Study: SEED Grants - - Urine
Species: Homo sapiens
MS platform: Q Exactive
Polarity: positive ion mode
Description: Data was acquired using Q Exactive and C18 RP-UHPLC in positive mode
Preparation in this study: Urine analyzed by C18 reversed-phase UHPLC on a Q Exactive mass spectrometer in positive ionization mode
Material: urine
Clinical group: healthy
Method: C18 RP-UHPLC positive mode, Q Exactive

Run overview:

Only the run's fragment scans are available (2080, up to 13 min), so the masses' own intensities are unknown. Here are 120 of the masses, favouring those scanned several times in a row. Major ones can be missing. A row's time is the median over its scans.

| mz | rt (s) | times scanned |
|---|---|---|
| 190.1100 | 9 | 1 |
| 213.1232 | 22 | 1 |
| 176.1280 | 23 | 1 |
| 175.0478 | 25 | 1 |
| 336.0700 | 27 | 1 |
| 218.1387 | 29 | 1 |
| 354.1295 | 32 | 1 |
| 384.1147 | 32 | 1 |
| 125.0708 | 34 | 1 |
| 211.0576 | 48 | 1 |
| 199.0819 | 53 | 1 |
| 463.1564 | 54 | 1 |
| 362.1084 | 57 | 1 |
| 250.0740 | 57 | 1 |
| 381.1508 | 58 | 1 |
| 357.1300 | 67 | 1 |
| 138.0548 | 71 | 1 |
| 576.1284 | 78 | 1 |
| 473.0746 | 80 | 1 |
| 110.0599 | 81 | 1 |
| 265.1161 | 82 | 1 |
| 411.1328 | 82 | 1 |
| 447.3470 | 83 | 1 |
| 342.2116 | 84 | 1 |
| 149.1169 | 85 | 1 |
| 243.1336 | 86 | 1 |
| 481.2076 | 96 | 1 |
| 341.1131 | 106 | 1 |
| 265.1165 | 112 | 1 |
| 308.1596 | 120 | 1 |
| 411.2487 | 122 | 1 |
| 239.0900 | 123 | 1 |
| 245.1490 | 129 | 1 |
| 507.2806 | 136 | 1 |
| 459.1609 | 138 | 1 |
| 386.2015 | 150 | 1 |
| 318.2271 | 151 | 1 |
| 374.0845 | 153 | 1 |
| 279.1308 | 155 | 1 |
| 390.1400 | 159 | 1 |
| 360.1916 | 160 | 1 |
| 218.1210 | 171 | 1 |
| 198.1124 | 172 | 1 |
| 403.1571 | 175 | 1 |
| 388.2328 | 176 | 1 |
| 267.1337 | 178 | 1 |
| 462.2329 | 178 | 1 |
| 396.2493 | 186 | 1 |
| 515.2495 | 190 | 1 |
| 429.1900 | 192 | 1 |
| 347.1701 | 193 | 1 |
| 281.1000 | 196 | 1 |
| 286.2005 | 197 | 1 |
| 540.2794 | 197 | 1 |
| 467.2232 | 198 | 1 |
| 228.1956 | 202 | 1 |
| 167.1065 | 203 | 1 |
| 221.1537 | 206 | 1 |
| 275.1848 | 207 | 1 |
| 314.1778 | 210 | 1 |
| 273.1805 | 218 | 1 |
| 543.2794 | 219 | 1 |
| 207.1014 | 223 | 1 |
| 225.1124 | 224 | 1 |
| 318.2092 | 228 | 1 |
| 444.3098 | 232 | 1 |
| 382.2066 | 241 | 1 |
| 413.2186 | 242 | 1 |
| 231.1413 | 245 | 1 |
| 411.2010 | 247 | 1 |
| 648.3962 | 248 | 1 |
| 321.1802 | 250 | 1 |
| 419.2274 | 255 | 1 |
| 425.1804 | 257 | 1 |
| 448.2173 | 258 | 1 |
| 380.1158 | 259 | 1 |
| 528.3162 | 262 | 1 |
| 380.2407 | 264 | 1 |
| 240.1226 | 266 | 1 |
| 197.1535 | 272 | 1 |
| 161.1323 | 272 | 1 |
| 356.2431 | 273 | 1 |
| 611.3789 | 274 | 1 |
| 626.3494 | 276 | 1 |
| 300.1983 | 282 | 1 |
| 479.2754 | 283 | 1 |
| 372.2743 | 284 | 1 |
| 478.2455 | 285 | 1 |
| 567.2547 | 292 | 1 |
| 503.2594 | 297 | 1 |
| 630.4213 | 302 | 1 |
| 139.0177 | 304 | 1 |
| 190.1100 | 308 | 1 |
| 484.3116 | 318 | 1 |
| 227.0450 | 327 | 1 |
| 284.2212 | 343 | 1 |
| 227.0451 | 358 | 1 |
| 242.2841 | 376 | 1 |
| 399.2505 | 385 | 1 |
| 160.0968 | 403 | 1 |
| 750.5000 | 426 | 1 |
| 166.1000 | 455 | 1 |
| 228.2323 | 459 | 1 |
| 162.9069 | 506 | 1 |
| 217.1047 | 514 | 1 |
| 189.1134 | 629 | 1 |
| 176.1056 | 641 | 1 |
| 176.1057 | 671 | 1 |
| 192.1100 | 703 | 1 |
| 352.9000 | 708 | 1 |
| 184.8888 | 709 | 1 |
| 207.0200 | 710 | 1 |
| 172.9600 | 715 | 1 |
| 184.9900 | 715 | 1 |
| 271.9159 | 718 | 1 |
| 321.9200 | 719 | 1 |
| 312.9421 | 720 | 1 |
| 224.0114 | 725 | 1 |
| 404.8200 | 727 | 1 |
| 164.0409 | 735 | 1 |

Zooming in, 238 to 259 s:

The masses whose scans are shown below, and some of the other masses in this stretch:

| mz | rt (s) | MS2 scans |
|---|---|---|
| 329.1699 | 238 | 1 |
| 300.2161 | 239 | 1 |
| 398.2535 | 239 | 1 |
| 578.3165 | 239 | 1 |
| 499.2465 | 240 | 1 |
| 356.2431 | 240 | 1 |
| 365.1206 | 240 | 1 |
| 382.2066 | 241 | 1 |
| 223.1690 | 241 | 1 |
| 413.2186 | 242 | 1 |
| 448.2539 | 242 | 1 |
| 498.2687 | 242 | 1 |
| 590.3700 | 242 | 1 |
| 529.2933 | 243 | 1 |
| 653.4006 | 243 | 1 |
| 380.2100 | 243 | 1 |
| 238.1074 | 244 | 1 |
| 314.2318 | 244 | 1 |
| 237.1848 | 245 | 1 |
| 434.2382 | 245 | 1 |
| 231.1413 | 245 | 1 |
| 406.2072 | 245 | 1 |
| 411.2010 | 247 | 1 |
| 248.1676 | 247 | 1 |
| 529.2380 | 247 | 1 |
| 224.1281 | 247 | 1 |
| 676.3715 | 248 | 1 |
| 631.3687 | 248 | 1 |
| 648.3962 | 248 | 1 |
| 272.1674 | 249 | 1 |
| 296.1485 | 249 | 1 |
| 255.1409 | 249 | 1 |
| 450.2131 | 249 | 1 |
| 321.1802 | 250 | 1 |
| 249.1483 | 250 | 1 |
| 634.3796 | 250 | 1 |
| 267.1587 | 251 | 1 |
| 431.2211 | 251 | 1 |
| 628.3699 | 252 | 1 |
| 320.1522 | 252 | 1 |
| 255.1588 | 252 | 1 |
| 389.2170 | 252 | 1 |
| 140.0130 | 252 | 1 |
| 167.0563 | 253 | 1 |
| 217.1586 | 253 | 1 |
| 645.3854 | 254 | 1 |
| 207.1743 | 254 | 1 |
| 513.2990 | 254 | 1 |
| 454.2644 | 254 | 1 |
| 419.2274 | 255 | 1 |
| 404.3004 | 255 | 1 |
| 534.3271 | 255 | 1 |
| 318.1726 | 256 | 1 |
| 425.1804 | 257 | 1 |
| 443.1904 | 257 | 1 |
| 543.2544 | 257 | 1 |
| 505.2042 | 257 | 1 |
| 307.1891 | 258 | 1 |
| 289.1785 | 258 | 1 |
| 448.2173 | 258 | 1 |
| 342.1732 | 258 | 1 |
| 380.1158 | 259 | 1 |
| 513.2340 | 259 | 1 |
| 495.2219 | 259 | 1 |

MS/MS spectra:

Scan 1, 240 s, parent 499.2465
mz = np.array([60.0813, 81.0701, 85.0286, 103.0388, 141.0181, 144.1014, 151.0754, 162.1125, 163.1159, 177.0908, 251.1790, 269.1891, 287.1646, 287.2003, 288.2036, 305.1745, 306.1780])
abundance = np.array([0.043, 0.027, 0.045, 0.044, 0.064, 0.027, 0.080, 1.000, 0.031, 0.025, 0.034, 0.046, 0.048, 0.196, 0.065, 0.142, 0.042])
Tentative formulas, best first: C24H39N2O7S+, score 0.55. Assuming C24H39N2O7S+: peaks explained: 305.1745 C18H25O4+, 287.2003 C19H27O2+, 287.1646 C18H23O3+, 269.1891 C19H25O+, 162.1125 C7H16NO3+, 151.0754 C9H11O2+, 141.0181 C6H5O4+, 103.0388 C4H7O3+, 85.0286 C4H5O2+, 60.0813 C3H10N+.

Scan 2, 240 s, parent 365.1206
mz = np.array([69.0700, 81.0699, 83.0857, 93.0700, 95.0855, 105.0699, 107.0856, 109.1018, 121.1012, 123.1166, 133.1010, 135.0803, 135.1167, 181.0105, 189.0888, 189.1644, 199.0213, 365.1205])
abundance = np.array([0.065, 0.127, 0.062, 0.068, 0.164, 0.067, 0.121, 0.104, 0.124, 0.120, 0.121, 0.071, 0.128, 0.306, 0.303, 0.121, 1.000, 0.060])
Likely formula C16H22O8 ([M+Na]+, ion C16H22NaO8+). (p = 0.96).
Peak assignments: 365.1205 C16H22NaO8+ (precursor) | 199.0213 C6H8NaO6+ | 189.0888 C10H14NaO2+ | 181.0105 C6H6NaO5+ | 135.1167 C10H15+ | 135.0803 C9H11O+ | 133.1010 C10H13+ | 123.1166 C9H15+ | 121.1012 C9H13+ | 109.1018 C8H13+ | 107.0856 C8H11+ | 105.0699 C8H9+ | 95.0855 C7H11+ | 93.0700 C7H9+ | 83.0857 C6H11+ | 81.0699 C6H9+ | 69.0700 C5H9+

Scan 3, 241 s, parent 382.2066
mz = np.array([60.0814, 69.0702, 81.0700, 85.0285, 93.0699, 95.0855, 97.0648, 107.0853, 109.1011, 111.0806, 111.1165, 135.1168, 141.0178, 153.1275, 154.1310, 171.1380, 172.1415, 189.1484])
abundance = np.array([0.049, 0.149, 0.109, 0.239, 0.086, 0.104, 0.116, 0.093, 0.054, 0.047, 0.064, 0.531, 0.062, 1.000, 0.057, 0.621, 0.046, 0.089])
Likely formula C16H28O9 ([M+NH4]+, ion C16H32NO9+). (p = 0.98).
Peak assignments: 189.1484 C10H21O3+ | 171.1380 C10H19O2+ | 153.1275 C10H17O+ | 141.0178 C6H5O4+ | 135.1168 C10H15+ | 111.1165 C8H15+ | 111.0806 C7H11O+ | 109.1011 C8H13+ | 107.0853 C8H11+ | 97.0648 C6H9O+ | 95.0855 C7H11+ | 93.0699 C7H9+ | 85.0285 C4H5O2+ | 81.0700 C6H9+ | 69.0702 C5H9+

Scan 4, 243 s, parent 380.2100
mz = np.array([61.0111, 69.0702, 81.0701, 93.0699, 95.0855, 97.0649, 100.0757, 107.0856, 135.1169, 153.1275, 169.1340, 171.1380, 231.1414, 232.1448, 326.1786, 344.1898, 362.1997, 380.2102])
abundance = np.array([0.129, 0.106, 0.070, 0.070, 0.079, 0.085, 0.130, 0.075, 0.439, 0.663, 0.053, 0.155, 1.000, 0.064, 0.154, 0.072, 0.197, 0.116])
Best ion formula, uncertain: C17H34NO6S+. (p = 0.58).
Peak assignments: 380.2102 C17H34NO6S+ (precursor) | 362.1997 C17H32NO5S+ | 344.1898 C17H30NO4S+ | 326.1786 C17H28NO3S+ | 231.1414 C12H23O2S+ | 171.1380 C10H19O2+ | 153.1275 C10H17O+ | 135.1169 C10H15+ | 107.0856 C8H11+ | 100.0757 C5H10NO+ | 97.0649 C6H9O+ | 95.0855 C7H11+ | 93.0699 C7H9+ | 81.0701 C6H9+ | 69.0702 C5H9+ | 61.0111 C2H5S+

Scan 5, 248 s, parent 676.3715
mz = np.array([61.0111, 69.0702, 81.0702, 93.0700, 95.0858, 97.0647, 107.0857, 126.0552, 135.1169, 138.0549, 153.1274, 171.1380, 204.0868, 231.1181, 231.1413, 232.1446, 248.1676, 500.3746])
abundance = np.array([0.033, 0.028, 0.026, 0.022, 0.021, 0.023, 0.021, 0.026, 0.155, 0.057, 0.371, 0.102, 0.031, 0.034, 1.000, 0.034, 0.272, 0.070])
Tentative formulas, best first: C33H58NO11S+, score 0.56. Assuming C33H58NO11S+: fragment formulas: 248.1676 C12H26NO2S+, 231.1413 C12H23O2S+, 171.1380 C10H19O2+, 153.1274 C10H17O+, 135.1169 C10H15+.

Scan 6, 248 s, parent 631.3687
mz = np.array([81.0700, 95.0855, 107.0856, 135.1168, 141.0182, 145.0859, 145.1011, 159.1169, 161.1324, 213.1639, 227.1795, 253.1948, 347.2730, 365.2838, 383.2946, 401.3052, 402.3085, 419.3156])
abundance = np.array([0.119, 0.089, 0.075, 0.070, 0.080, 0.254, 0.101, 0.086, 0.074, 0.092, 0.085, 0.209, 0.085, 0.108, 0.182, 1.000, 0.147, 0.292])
Likely formula C32H54O12 ([M+H]+, ion C32H55O12+). (p = 0.93). Class: Steroids and steroid derivatives.
Peak assignments: 419.3156 C26H43O4+ | 401.3052 C26H41O3+ | 253.1948 C19H25+ | 227.1795 C17H23+ | 213.1639 C16H21+ | 161.1324 C12H17+ | 159.1169 C12H15+ | 145.1011 C11H13+ | 145.0859 C7H13O3+ | 141.0182 C6H5O4+ | 135.1168 C10H15+ | 107.0856 C8H11+ | 95.0855 C7H11+ | 81.0700 C6H9+

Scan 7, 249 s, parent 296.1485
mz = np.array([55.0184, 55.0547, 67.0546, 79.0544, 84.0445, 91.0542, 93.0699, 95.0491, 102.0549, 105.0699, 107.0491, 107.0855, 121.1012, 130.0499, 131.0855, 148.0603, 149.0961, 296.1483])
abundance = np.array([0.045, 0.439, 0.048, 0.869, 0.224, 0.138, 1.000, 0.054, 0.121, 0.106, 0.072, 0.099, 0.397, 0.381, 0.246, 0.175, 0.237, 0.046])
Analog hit: FA 10:3 amide of glutamine | [M+H]+ | delta +0.9840 | +O -HN. Ion C15H22NO5+, neutral C15H21NO5. The link is tentative.
Peak assignments: 296.1483 C15H22NO5+ (precursor) | 149.0961 C10H13O+ | 148.0603 C5H10NO4+ | 131.0855 C10H11+ | 130.0499 C5H8NO3+ | 121.1012 C9H13+ | 107.0855 C8H11+ | 107.0491 C7H7O+ | 105.0699 C8H9+ | 102.0549 C4H8NO2+ | 95.0491 C6H7O+ | 93.0699 C7H9+ | 91.0542 C7H7+ | 84.0445 C4H6NO+ | 79.0544 C6H7+ | 67.0546 C5H7+ | 55.0547 C4H7+ | 55.0184 C3H3O+

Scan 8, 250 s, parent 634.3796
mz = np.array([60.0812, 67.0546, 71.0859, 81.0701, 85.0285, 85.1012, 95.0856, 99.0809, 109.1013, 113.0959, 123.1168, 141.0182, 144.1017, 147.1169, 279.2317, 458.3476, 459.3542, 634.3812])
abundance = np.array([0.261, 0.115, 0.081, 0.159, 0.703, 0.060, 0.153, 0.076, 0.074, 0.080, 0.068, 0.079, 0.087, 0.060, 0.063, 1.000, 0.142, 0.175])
Likely formula C31H55NO12 ([M+H]+, ion C31H56NO12+). (p = 0.95). Class: Fatty Acyls.
Peak assignments: 634.3812 C31H56NO12+ (precursor) | 458.3476 C25H48NO6+ | 279.2317 C18H31O2+ | 147.1169 C11H15+ | 144.1017 C7H14NO2+ | 141.0182 C6H5O4+ | 123.1168 C9H15+ | 113.0959 C7H13O+ | 109.1013 C8H13+ | 99.0809 C6H11O+ | 95.0856 C7H11+ | 85.1012 C6H13+ | 85.0285 C4H5O2+ | 81.0701 C6H9+ | 71.0859 C5H11+ | 67.0546 C5H7+ | 60.0812 C3H10N+

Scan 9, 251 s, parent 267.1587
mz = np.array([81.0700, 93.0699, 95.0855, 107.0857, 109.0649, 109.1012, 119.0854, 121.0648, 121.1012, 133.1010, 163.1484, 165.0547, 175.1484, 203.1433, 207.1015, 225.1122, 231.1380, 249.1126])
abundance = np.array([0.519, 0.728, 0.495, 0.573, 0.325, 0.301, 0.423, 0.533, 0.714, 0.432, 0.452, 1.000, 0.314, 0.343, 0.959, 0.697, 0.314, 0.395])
The ion is C15H23O4+. (p = 1.00).
Peak assignments: 231.1380 C15H19O2+ | 225.1122 C12H17O4+ | 207.1015 C12H15O3+ | 203.1433 C14H19O+ | 175.1484 C13H19+ | 165.0547 C9H9O3+ | 163.1484 C12H19+ | 133.1010 C10H13+ | 121.1012 C9H13+ | 121.0648 C8H9O+ | 119.0854 C9H11+ | 109.1012 C8H13+ | 109.0649 C7H9O+ | 107.0857 C8H11+ | 95.0855 C7H11+ | 93.0699 C7H9+ | 81.0700 C6H9+

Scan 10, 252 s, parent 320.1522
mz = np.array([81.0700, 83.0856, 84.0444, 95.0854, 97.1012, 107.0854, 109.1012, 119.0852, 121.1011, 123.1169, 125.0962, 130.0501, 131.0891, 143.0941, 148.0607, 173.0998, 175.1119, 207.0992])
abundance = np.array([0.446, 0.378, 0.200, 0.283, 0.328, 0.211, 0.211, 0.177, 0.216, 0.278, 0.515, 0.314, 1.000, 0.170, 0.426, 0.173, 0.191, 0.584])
Best ion formula, uncertain: C14H26NO5S+. (p = 0.50).
Candidates for C14H25NO5S [M+H]+, with the chance of each: CCCCCC(CC(=O)NC(CCC(=O)O)C(=O)O)SC (in silico) 7% | CCCCCC1OC(O)CC1SCC(NC(C)=O)C(=O)O 3% | something else 90%
Peak assignments: 175.1119 C12H15O+ | 173.0998 C9H17OS+ | 148.0607 C5H10NO4+ | 131.0891 C7H15S+ | 130.0501 C5H8NO3+ | 125.0962 C8H13O+ | 123.1169 C9H15+ | 121.1011 C9H13+ | 119.0852 C9H11+ | 109.1012 C8H13+ | 107.0854 C8H11+ | 97.1012 C7H13+ | 95.0854 C7H11+ | 84.0444 C4H6NO+ | 83.0856 C6H11+ | 81.0700 C6H9+

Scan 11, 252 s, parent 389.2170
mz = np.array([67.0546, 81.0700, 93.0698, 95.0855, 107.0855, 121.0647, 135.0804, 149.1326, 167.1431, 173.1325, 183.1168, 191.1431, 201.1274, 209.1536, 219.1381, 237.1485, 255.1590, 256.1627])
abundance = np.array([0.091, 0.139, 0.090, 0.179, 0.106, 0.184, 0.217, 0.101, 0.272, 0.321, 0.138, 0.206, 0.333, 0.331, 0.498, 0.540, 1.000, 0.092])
Likely formula C19H32O8 ([M+H]+, ion C19H33O8+). (p = 0.97).
Peak assignments: 255.1590 C14H23O4+ | 237.1485 C14H21O3+ | 209.1536 C13H21O2+ | 201.1274 C14H17O+ | 191.1431 C13H19O+ | 183.1168 C14H15+ | 173.1325 C13H17+ | 167.1431 C11H19O+ | 149.1326 C11H17+ | 135.0804 C9H11O+ | 121.0647 C8H9O+ | 107.0855 C8H11+ | 95.0855 C7H11+ | 93.0698 C7H9+ | 81.0700 C6H9+ | 67.0546 C5H7+

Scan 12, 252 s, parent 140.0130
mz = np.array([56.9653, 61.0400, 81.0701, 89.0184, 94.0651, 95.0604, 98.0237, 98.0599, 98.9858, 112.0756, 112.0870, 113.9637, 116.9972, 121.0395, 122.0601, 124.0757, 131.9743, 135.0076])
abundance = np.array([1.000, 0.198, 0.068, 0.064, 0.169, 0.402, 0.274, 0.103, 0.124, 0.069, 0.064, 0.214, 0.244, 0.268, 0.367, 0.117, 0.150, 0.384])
Not annotated.

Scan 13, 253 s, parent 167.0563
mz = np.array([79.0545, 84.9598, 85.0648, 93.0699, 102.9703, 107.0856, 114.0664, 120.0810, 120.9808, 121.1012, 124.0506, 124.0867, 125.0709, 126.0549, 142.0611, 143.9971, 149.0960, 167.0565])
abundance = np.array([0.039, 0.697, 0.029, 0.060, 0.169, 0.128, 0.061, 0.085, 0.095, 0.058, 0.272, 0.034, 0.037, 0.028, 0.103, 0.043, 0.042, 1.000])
Likely formula C6H6N4O2 ([M+H]+, ion C6H7N4O2+).

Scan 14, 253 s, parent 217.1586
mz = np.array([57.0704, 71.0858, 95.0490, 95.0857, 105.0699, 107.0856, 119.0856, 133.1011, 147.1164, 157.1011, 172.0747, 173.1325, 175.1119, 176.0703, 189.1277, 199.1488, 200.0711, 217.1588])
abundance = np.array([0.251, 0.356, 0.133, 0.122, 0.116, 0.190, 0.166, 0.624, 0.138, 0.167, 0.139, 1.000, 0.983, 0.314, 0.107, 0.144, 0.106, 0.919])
The ion is C15H21O+. (p = 1.00).
Peak assignments: 217.1588 C15H21O+ (precursor) | 199.1488 C15H19+ | 189.1277 C13H17O+ | 175.1119 C12H15O+ | 173.1325 C13H17+ | 157.1011 C12H13+ | 147.1164 C11H15+ | 133.1011 C10H13+ | 119.0856 C9H11+ | 107.0856 C8H11+ | 105.0699 C8H9+ | 95.0857 C7H11+ | 95.0490 C6H7O+ | 71.0858 C5H11+ | 57.0704 C4H9+

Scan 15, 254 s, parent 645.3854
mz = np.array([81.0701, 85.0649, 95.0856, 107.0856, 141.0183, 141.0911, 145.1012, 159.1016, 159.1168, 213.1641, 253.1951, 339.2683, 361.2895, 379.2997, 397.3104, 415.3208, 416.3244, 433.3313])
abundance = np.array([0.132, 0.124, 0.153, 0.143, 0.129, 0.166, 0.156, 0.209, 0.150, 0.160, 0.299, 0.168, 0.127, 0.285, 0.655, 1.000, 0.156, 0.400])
Best ion formula, uncertain: C33H57O12+. (p = 0.59).
Peak assignments: 433.3313 C27H45O4+ | 415.3208 C27H43O3+ | 339.2683 C24H35O+ | 253.1951 C19H25+ | 213.1641 C16H21+ | 159.1168 C12H15+ | 159.1016 C8H15O3+ | 145.1012 C11H13+ | 141.0911 C8H13O2+ | 141.0183 C6H5O4+ | 107.0856 C8H11+ | 95.0856 C7H11+ | 85.0649 C5H9O+ | 81.0701 C6H9+

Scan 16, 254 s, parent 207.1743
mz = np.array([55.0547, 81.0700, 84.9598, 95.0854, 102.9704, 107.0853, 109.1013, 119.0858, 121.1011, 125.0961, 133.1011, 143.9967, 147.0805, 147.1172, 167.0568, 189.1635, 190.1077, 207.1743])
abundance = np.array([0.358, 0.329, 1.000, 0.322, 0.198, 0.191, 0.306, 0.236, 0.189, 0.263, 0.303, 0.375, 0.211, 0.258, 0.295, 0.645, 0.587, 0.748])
Precursor loses H2O to 189.1635. Small ions: 147.1172 C11H15+, 133.1011 C10H13+, 125.0961 C8H13O+, 121.1011 C9H13+, 119.0858 C9H11+, 109.1013 C8H13+, 107.0853 C8H11+, 95.0854 C7H11+, 81.0700 C6H9+, 55.0547 C4H7+.

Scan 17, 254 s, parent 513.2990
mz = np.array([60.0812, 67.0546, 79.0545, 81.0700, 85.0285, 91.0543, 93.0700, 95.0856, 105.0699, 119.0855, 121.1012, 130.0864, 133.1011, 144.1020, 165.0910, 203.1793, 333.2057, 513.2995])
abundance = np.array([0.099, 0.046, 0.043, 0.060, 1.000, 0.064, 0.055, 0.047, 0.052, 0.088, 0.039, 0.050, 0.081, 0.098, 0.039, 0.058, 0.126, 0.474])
Tentative formulas, best first: C26H45N2O6S+, score 0.54. Assuming C26H45N2O6S+: peaks explained: 333.2057 C20H29O4+, 203.1793 C15H23+, 144.1020 C7H14NO2+, 133.1011 C10H13+, 130.0864 C6H12NO2+, 119.0855 C9H11+, 105.0699 C8H9+, 95.0856 C7H11+, 93.0700 C7H9+, 91.0543 C7H7+, 85.0285 C4H5O2+, 81.0700 C6H9+, 79.0545 C6H7+, 67.0546 C5H7+, 60.0812 C3H10N+.

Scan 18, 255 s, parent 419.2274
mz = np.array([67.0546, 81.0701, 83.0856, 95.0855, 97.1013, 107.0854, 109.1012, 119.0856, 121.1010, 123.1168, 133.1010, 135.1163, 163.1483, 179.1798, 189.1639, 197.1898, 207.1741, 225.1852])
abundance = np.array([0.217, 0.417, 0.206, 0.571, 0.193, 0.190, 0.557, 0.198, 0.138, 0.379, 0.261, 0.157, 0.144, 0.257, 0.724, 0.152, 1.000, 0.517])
Likely formula C20H34O9 ([M+H]+, ion C20H35O9+). (p = 0.86).
Peak assignments: 225.1852 C14H25O2+ | 207.1741 C14H23O+ | 197.1898 C13H25O+ | 189.1639 C14H21+ | 179.1798 C13H23+ | 163.1483 C12H19+ | 135.1163 C10H15+ | 133.1010 C10H13+ | 123.1168 C9H15+ | 121.1010 C9H13+ | 119.0856 C9H11+ | 109.1012 C8H13+ | 107.0854 C8H11+ | 97.1013 C7H13+ | 95.0855 C7H11+ | 83.0856 C6H11+ | 81.0701 C6H9+ | 67.0546 C5H7+

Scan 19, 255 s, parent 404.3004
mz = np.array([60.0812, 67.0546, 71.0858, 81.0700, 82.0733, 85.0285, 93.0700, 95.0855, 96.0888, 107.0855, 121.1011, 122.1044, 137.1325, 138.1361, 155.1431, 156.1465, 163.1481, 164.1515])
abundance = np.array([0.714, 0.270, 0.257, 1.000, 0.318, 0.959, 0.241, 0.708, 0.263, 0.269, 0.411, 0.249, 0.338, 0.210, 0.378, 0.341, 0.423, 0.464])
[M+H]+ of CAR 14:0;O2, C21H41NO6 (rule-based lipid annotation). The places of the oxygens and of any double bond are not determined.
Peak assignments: 163.1481 C12H19+ | 155.1431 C10H19O+ | 137.1325 C10H17+ | 121.1011 C9H13+ | 107.0855 C8H11+ | 95.0855 C7H11+ | 93.0700 C7H9+ | 85.0285 C4H5O2+ | 81.0700 C6H9+ | 71.0858 C5H11+ | 67.0546 C5H7+ | 60.0812 C3H10N+

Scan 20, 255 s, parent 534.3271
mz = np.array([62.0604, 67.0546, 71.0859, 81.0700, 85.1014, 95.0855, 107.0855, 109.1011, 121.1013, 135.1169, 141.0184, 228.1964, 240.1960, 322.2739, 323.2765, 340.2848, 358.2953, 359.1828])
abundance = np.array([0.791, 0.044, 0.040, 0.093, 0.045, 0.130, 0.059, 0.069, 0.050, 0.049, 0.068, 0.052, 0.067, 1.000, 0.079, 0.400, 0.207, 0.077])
The ion is C26H48NO10+. (p = 1.00).
Peak assignments: 358.2953 C20H40NO4+ | 340.2848 C20H38NO3+ | 322.2739 C20H36NO2+ | 240.1960 C14H26NO2+ | 228.1964 C13H26NO2+ | 141.0184 C6H5O4+ | 135.1169 C10H15+ | 121.1013 C9H13+ | 109.1011 C8H13+ | 107.0855 C8H11+ | 95.0855 C7H11+ | 85.1014 C6H13+ | 81.0700 C6H9+ | 71.0859 C5H11+ | 67.0546 C5H7+ | 62.0604 C2H8NO+

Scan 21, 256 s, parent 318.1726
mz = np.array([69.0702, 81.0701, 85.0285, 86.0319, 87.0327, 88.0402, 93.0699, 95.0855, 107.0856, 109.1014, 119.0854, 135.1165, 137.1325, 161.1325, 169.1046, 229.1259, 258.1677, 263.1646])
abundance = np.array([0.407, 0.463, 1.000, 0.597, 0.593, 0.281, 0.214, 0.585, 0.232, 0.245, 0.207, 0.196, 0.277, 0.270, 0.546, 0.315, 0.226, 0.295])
The ion is C15H28NO4S+. (p = 0.94). Class: Carboxylic acids and derivatives. A better scan would help confirm this.
Peak assignments: 229.1259 C12H21O2S+ | 169.1046 C10H17S+ | 161.1325 C12H17+ | 137.1325 C10H17+ | 135.1165 C10H15+ | 119.0854 C9H11+ | 109.1014 C8H13+ | 107.0856 C8H11+ | 95.0855 C7H11+ | 93.0699 C7H9+ | 88.0402 C3H6NO2+ | 85.0285 C4H5O2+ | 81.0701 C6H9+ | 69.0702 C5H9+

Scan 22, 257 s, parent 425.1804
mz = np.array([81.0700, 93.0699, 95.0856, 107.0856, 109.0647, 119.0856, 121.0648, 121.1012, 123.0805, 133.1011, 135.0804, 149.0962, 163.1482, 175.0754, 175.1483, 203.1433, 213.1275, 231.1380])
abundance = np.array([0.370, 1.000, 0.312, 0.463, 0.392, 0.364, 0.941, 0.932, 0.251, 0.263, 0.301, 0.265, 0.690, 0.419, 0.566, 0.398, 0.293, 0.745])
Best ion formula, uncertain: C21H29O9+. (p = 0.89).
Peak assignments: 231.1380 C15H19O2+ | 213.1275 C15H17O+ | 203.1433 C14H19O+ | 175.1483 C13H19+ | 175.0754 C11H11O2+ | 163.1482 C12H19+ | 149.0962 C10H13O+ | 135.0804 C9H11O+ | 133.1011 C10H13+ | 123.0805 C8H11O+ | 121.1012 C9H13+ | 121.0648 C8H9O+ | 119.0856 C9H11+ | 109.0647 C7H9O+ | 107.0856 C8H11+ | 95.0856 C7H11+ | 93.0699 C7H9+ | 81.0700 C6H9+

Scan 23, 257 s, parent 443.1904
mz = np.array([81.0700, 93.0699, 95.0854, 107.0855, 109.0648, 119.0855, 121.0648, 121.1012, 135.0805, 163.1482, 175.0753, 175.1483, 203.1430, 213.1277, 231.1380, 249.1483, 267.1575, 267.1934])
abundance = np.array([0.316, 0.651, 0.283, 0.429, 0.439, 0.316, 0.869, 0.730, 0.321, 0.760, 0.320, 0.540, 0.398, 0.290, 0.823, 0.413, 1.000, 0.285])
Best ion formula, uncertain: C21H31O10+. Another ion of the same compound would help confirm this. (p = 0.76).
Peak assignments: 249.1483 C15H21O3+ | 231.1380 C15H19O2+ | 213.1277 C15H17O+ | 203.1430 C14H19O+ | 175.1483 C13H19+ | 175.0753 C11H11O2+ | 163.1482 C12H19+ | 135.0805 C9H11O+ | 121.1012 C9H13+ | 121.0648 C8H9O+ | 119.0855 C9H11+ | 109.0648 C7H9O+ | 107.0855 C8H11+ | 95.0854 C7H11+ | 93.0699 C7H9+ | 81.0700 C6H9+

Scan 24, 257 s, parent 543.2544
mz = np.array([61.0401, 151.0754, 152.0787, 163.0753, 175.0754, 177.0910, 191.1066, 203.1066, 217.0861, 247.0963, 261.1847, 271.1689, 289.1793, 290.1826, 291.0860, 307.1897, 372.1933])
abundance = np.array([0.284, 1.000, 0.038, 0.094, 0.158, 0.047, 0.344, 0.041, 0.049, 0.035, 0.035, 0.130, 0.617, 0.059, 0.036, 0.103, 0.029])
Tentative formulas, best first: C25H39N2O11+, score 0.47.

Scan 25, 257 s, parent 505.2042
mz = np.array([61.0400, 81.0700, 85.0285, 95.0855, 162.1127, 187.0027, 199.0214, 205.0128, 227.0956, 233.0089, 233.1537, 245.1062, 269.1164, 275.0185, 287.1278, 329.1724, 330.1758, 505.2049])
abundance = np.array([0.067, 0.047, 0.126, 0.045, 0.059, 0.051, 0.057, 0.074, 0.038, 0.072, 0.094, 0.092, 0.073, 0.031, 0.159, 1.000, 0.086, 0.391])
Likely formula C24H34O10 ([M+Na]+, ion C24H34NaO10+). (p = 0.79).
Peak assignments: 505.2049 C24H34NaO10+ (precursor) | 329.1724 C18H26NaO4+ | 287.1278 C17H19O4+ | 269.1164 C17H17O3+ | 233.1537 C15H21O2+ | 199.0214 C6H8NaO6+ | 95.0855 C7H11+ | 85.0285 C4H5O2+ | 81.0700 C6H9+

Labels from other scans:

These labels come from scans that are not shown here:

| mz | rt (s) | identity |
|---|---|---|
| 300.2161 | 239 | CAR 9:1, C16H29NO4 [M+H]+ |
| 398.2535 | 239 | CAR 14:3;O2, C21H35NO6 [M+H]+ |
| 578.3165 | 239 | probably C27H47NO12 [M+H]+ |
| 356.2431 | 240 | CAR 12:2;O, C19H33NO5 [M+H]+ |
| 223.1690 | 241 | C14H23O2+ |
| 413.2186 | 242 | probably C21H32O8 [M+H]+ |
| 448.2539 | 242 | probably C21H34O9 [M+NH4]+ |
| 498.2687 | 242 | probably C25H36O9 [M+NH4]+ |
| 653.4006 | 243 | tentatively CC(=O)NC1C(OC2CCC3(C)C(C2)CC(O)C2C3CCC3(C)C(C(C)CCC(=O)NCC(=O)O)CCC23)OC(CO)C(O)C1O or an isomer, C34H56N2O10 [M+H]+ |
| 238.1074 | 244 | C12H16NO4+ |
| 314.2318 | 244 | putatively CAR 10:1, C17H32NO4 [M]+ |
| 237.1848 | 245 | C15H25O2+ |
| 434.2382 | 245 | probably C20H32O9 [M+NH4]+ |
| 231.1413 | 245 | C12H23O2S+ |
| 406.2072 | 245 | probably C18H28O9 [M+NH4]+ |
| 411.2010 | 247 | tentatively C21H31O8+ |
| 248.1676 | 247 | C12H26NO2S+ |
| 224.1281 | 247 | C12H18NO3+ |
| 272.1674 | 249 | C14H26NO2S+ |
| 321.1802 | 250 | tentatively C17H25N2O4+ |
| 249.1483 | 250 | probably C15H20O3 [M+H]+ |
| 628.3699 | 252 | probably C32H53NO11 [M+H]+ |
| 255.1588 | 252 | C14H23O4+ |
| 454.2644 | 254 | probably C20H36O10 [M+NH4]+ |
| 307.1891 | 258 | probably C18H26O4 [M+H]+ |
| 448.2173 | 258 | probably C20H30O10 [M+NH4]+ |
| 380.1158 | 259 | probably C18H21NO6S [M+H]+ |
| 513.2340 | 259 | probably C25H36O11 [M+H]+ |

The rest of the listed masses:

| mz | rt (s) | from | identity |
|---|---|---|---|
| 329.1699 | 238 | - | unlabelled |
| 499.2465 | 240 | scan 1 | unlabelled |
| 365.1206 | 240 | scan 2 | probably C16H22O8 [M+Na]+ |
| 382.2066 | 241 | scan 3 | probably C16H28O9 [M+NH4]+ |
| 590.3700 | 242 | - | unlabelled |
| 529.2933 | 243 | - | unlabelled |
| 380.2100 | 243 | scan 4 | tentatively C17H34NO6S+ |
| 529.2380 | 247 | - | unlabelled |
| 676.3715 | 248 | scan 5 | unlabelled |
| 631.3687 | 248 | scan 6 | probably C32H54O12 [M+H]+ |
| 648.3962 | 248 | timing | probably [M+NH4]+ of the molecule that gives 631.3687 (C32H54O12) |
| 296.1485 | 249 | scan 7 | probably C15H21NO5 [M+H]+ |
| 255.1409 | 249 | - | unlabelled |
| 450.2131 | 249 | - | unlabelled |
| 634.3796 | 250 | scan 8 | probably C31H55NO12 [M+H]+ |
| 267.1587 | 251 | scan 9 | C15H23O4+ |
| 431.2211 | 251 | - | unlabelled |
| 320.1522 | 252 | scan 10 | tentatively C14H26NO5S+ |
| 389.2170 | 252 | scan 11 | probably C19H32O8 [M+H]+ |
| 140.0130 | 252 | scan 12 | unlabelled |
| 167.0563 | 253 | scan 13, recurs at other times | probably C6H6N4O2 [M+H]+ (perhaps background, or a peak's tail) |
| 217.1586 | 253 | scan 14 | C15H21O+ |
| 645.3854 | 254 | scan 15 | tentatively C33H57O12+ |
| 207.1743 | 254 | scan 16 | unlabelled |
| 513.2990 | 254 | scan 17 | unlabelled |
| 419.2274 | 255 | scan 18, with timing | probably [M+H-H2O]+ of the molecule that gives 454.2644 (C20H36O10) |
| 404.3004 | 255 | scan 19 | CAR 14:0;O2, C21H41NO6 [M+H]+ |
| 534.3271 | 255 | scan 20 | C26H48NO10+ |
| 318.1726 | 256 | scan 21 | probably C15H28NO4S+ |
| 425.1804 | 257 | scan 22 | tentatively C21H29O9+ |
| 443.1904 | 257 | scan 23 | tentatively C21H31O10+ |
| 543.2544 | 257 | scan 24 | unlabelled |
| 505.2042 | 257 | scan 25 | probably C24H34O10 [M+Na]+ |
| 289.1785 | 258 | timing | probably [M+H-H2O]+ of the molecule that gives 307.1891 (C18H26O4) |
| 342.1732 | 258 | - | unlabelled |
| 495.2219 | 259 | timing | probably [M+H-H2O]+ of the molecule that gives 513.2340 (C25H36O11) |

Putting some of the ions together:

- At 248 s, 2 masses probably come from one molecule, C32H54O12: 631.3687 [M+H]+ and 648.3962 [M+NH4]+.
- At 254 s, 2 masses probably come from one molecule, C20H36O10: 454.2644 [M+NH4]+ and 419.2274 [M+H-H2O]+.
- At 258 s, 2 masses probably come from one molecule, C18H26O4: 307.1891 [M+H]+ and 289.1785 [M+H-H2O]+.
- At 259 s, 2 masses probably come from one molecule, C25H36O11: 513.2340 [M+H]+ and 495.2219 [M+H-H2O]+.